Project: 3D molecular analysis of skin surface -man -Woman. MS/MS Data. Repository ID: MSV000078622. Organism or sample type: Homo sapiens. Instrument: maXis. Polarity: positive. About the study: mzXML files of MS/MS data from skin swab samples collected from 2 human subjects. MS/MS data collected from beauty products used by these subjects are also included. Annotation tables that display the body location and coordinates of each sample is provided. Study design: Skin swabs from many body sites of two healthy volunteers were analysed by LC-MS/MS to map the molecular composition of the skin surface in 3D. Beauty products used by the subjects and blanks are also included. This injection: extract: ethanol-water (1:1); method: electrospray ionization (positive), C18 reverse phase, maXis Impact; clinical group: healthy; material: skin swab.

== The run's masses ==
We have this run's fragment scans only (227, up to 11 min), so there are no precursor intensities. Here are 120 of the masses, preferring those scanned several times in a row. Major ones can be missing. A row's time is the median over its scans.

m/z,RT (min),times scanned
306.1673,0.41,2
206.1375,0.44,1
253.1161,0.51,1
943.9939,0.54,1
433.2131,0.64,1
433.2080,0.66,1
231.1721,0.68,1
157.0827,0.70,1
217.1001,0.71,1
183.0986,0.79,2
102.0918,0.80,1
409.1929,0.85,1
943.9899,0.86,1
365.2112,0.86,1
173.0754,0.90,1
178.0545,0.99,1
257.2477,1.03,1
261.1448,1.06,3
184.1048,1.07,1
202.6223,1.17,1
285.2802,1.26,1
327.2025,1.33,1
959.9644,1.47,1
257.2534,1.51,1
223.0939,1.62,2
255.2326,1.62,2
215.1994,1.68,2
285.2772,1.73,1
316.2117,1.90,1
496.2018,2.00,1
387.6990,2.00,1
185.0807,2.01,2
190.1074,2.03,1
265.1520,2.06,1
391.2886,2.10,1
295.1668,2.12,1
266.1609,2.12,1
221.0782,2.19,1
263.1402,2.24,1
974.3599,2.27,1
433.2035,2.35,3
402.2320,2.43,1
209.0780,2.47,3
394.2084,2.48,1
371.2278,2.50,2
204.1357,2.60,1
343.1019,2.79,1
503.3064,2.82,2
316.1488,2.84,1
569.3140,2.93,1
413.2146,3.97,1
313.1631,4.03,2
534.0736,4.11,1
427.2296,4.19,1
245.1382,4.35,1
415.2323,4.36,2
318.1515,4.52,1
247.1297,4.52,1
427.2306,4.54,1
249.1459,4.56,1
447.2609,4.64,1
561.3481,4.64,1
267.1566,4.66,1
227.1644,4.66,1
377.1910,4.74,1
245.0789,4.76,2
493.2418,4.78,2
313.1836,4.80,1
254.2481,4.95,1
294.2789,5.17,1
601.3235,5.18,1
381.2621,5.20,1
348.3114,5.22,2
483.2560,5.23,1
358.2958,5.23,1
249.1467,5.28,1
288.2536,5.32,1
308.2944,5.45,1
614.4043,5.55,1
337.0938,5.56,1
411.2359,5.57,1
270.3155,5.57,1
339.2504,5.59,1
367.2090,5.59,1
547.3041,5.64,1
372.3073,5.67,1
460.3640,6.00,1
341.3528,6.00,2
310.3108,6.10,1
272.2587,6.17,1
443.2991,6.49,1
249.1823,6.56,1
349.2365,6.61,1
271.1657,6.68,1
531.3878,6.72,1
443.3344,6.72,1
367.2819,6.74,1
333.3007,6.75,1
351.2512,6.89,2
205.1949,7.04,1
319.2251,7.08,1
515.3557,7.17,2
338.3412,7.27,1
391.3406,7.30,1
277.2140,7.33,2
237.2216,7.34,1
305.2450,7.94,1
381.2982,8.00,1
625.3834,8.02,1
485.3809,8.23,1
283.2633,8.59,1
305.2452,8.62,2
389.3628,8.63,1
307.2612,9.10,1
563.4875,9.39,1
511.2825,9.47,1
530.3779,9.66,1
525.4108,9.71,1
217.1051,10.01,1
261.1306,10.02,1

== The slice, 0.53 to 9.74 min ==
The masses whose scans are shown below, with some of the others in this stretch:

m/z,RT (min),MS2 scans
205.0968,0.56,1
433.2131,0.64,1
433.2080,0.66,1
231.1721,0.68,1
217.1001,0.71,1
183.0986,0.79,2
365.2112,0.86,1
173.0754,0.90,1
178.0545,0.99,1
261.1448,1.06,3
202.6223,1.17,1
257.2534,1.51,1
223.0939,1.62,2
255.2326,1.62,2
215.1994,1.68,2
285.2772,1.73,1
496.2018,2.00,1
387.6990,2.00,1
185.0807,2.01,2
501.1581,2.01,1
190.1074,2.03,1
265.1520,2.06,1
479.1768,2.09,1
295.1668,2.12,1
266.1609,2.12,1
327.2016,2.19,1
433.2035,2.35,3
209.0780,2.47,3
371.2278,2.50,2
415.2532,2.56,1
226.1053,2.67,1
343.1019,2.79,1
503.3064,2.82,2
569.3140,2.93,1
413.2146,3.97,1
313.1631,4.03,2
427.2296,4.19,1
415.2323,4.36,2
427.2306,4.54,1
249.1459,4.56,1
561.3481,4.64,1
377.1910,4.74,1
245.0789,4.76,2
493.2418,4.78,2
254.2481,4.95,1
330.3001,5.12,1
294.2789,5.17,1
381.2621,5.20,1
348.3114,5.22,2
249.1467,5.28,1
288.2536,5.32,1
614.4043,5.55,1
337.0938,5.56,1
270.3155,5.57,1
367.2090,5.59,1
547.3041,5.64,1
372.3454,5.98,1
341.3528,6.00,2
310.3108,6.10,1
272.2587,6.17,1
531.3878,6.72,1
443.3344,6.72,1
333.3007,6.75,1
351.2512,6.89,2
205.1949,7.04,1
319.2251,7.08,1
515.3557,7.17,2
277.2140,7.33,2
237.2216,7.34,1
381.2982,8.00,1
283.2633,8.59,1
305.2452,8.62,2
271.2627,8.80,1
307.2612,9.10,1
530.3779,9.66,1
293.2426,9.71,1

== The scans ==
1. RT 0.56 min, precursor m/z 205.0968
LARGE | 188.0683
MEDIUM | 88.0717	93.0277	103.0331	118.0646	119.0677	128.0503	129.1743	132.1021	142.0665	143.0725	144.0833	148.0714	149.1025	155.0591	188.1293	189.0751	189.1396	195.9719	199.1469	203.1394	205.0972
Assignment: Composition C11H13N2O2+; not identified further.

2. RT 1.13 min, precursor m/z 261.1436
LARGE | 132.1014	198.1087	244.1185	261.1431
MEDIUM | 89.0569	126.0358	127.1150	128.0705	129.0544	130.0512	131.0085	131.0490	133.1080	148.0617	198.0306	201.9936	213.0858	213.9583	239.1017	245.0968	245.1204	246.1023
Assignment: [M+H]+ of C11H20N2O5; a weak lead is gamma-Glutamylleucine, CC(C)CC(NC(=O)CCC(N)C(=O)O)C(=O)O or something close to it.

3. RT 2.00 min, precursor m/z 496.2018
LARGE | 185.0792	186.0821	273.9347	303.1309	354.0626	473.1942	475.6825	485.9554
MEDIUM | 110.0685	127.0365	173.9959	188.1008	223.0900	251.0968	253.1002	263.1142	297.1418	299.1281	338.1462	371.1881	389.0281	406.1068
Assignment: Ion formula probably C20H34NO13+. This scan alone may not settle the call.

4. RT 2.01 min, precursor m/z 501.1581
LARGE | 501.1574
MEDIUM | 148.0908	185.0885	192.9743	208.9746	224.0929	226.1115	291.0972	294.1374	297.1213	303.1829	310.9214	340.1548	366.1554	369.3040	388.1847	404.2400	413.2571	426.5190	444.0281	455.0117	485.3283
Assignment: Ion formula probably C20H30NaO13+. Another ion of the same compound would help confirm this. Some main peaks are unassigned, so the spectrum may be mixed.

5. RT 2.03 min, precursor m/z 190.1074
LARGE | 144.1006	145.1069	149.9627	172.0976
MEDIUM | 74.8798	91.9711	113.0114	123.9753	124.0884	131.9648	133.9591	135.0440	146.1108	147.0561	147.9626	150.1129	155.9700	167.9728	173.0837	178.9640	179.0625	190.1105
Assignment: Ion formula probably C8H16NO4+. Some main peaks are unassigned, so the spectrum may be mixed.

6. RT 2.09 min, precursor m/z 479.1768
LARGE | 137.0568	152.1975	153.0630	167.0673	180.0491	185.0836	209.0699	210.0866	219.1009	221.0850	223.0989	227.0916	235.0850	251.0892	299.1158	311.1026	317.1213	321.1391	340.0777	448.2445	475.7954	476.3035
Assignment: Ion formula probably C20H31O13+. Another ion of the same compound would help confirm this. Some main peaks are unassigned, so the spectrum may be mixed.

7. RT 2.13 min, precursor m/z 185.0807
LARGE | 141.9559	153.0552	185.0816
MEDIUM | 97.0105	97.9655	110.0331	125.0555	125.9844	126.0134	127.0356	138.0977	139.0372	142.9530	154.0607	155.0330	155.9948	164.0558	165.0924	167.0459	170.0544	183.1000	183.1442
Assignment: Ion formula probably C9H13O4+. Some main peaks are unassigned, so the spectrum may be mixed.

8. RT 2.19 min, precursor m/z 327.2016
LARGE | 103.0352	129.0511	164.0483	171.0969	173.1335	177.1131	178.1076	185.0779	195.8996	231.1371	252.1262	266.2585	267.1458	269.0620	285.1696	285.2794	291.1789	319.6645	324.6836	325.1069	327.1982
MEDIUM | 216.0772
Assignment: Ion formula probably C14H31O8+. This scan alone may not settle the call. Some main peaks are unassigned, so the spectrum may be mixed.

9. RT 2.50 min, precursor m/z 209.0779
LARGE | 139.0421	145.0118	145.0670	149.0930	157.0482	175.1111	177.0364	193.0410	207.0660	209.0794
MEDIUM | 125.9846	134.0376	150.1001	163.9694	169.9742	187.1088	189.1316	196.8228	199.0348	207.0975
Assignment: Ion formula probably C9H14NaO4+. Another ion of the same compound would help confirm this. Some main peaks are unassigned, so the spectrum may be mixed.

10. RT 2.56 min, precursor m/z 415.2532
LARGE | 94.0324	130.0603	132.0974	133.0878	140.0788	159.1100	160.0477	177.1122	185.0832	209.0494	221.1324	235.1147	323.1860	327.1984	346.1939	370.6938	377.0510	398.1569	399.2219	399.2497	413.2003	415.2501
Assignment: Ion formula probably C18H39O10+. Another ion of the same compound would help confirm this. Some main peaks are unassigned, so the spectrum may be mixed.

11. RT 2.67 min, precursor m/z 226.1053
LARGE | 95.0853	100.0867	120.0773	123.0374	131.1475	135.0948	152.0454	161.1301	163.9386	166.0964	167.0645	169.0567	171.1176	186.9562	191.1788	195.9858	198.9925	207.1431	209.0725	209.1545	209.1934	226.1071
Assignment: Ion formula probably C9H17NNaO4+. Another ion of the same compound would help confirm this. Some main peaks are unassigned, so the spectrum may be mixed.

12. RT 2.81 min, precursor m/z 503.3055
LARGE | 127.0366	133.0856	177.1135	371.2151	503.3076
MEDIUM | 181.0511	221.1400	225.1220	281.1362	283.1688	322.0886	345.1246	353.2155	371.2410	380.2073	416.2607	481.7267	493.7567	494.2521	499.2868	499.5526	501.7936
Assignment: Likely undecaethylene glycol, OCCOCCOCCOCCOCCOCCOCCOCCOCCOCCOCCO (C22H46O12, [M+H]+). Some main peaks are unassigned, so the spectrum may be mixed.

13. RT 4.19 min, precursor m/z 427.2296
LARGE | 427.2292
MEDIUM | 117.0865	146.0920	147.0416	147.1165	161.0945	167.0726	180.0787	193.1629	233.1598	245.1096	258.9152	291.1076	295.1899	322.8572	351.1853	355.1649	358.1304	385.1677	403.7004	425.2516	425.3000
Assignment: Composition C20H36NaO8+; not identified further. Another ion of the same compound would help confirm this.

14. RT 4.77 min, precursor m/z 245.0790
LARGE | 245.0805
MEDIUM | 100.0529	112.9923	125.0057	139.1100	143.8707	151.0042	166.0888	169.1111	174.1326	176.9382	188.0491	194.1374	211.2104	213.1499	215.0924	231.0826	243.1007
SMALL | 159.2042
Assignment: Ion formula probably C12H14NaO4+. Another ion of the same compound would help confirm this. Some main peaks are unassigned, so the spectrum may be mixed.

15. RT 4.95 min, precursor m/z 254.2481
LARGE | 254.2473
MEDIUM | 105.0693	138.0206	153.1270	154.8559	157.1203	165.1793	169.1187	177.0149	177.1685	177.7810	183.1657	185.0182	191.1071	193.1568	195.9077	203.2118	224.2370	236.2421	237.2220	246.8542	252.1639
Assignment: Ion formula probably C16H32NO+. Another ion of the same compound would help confirm this.

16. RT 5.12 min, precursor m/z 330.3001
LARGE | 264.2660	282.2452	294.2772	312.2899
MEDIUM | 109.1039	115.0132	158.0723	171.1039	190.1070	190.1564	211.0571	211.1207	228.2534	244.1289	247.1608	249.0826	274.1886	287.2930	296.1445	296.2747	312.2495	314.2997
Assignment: Ion formula probably C19H40NO3+. Some main peaks are unassigned, so the spectrum may be mixed.

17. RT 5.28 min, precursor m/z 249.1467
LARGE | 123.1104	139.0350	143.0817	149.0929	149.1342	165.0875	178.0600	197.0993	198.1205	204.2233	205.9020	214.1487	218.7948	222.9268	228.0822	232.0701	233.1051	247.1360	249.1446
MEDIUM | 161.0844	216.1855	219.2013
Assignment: Ion formula probably C13H22NaO3+. Another ion of the same compound would help confirm this. Some main peaks are unassigned, so the spectrum may be mixed.

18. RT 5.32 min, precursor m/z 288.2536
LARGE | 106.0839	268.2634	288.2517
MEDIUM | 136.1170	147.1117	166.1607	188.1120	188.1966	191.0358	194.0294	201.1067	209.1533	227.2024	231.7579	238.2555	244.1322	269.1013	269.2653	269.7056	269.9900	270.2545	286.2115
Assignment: Ion formula probably C16H34NO3+. Some main peaks are unassigned, so the spectrum may be mixed.

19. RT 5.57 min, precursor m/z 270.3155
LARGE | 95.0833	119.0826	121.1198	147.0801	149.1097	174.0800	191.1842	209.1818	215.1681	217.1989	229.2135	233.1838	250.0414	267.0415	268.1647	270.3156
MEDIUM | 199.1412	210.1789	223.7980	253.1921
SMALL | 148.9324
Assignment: Ion formula probably C18H40N+. Some main peaks are unassigned, so the spectrum may be mixed.

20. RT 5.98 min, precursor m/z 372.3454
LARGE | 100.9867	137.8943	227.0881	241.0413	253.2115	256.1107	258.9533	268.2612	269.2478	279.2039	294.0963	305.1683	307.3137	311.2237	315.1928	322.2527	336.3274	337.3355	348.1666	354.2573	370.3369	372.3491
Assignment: Ion formula probably C22H46NO3+. This scan alone may not settle the call. Some main peaks are unassigned, so the spectrum may be mixed.

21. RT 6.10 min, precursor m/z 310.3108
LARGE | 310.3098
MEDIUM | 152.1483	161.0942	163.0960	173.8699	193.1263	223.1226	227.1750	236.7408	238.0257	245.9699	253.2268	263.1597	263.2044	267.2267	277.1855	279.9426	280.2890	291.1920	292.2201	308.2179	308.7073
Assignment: Ion formula probably C20H40NO+. Another ion of the same compound would help confirm this. Some main peaks are unassigned, so the spectrum may be mixed.

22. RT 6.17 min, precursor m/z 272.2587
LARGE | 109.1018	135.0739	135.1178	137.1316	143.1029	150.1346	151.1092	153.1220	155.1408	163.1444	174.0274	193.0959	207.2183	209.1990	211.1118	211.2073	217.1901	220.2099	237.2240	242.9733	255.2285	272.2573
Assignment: Ion formula probably C16H34NO2+. Some main peaks are unassigned, so the spectrum may be mixed.

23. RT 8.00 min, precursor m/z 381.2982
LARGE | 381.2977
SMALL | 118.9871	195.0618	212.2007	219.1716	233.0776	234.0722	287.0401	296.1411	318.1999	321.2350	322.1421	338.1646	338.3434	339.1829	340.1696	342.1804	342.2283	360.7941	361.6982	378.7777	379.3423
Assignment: Ion formula probably C21H42NaO4+. Another ion of the same compound would help confirm this.

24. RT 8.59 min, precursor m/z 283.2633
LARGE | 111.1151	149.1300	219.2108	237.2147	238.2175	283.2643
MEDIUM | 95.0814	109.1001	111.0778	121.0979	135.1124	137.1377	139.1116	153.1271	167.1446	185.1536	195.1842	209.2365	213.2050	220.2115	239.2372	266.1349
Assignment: Composition C18H35O2+; not identified further. Some main peaks are unassigned, so the spectrum may be mixed.

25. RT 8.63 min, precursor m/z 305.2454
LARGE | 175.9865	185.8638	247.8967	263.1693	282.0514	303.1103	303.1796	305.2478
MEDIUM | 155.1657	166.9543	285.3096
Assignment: Composition C18H34NaO2+; not identified further. Another ion of the same compound would help confirm this.

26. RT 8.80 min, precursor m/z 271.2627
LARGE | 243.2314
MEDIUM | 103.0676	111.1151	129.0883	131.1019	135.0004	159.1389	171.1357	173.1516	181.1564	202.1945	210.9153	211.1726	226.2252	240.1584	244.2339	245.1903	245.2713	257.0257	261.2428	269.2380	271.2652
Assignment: Ion formula probably C17H35O2+.

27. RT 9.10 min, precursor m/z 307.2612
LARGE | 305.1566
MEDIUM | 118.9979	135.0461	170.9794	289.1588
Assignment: Ion formula probably C18H36NaO2+. Another ion of the same compound would help confirm this. Some main peaks are unassigned, so the spectrum may be mixed.

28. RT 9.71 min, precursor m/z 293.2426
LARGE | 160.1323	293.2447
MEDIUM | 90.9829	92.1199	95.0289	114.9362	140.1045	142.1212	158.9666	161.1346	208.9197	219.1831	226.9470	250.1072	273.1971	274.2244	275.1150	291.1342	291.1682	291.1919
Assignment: Likely Edetol, CC(O)CN(CCN(CC(C)O)CC(C)O)CC(C)O (C14H32N2O4, [M+H]+).

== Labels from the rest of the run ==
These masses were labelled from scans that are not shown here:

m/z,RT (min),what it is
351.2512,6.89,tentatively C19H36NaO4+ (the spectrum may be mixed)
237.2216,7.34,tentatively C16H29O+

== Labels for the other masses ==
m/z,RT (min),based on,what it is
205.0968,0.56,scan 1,probably C11H13N2O2+
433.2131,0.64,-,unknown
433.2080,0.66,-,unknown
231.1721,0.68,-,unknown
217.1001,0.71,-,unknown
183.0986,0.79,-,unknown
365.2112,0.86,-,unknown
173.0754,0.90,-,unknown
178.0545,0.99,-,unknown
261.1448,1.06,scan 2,"tentatively gamma-Glutamylleucine or an isomer, C11H20N2O5 [M+H]+"
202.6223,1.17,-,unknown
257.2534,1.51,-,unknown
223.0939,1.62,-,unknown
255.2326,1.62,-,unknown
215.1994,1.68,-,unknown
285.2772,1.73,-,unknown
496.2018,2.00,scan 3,tentatively C20H34NO13+
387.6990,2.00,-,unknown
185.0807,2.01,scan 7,tentatively C9H13O4+ (the spectrum may be mixed)
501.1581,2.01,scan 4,tentatively C20H30NaO13+ (the spectrum may be mixed)
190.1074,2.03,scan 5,tentatively C8H16NO4+ (the spectrum may be mixed)
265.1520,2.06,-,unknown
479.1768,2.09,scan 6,tentatively C20H31O13+ (the spectrum may be mixed)
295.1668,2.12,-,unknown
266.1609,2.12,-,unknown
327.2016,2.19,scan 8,tentatively C14H31O8+ (the spectrum may be mixed)
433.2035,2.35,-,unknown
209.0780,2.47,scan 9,tentatively C9H14NaO4+ (the spectrum may be mixed)
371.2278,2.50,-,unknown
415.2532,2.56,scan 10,tentatively C18H39O10+ (the spectrum may be mixed)
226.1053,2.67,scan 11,tentatively C9H17NNaO4+ (the spectrum may be mixed)
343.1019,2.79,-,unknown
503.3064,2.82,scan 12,"likely undecaethylene glycol, C22H46O12 [M+H]+ (the spectrum may be mixed), usually a lab contaminant"
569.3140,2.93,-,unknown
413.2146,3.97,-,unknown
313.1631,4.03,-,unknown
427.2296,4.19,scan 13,probably C20H36NaO8+
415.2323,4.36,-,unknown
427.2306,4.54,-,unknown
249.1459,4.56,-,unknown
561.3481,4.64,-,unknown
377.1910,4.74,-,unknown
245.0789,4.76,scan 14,tentatively C12H14NaO4+ (the spectrum may be mixed)
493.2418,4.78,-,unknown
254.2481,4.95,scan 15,tentatively C16H32NO+
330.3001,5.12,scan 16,tentatively C19H40NO3+ (the spectrum may be mixed)
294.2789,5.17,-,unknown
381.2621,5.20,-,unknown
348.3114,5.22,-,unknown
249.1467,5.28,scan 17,tentatively C13H22NaO3+ (the spectrum may be mixed)
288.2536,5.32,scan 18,tentatively C16H34NO3+ (the spectrum may be mixed)
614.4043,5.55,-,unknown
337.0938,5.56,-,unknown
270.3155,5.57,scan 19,tentatively C18H40N+ (the spectrum may be mixed)
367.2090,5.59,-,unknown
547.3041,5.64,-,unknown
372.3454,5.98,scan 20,tentatively C22H46NO3+ (the spectrum may be mixed)
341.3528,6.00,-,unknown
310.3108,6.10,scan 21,tentatively C20H40NO+ (the spectrum may be mixed)
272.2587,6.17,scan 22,tentatively C16H34NO2+ (the spectrum may be mixed)
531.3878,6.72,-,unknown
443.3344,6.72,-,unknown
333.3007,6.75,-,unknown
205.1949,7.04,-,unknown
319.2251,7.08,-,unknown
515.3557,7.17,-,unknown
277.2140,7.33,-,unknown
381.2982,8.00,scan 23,tentatively C21H42NaO4+
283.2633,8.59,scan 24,probably C18H35O2+ (the spectrum may be mixed)
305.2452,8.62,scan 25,probably C18H34NaO2+
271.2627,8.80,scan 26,tentatively C17H35O2+
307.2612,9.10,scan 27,tentatively C18H36NaO2+ (the spectrum may be mixed)
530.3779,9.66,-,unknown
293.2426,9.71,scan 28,"likely Edetol, C14H32N2O4 [M+H]+, usually a lab contaminant"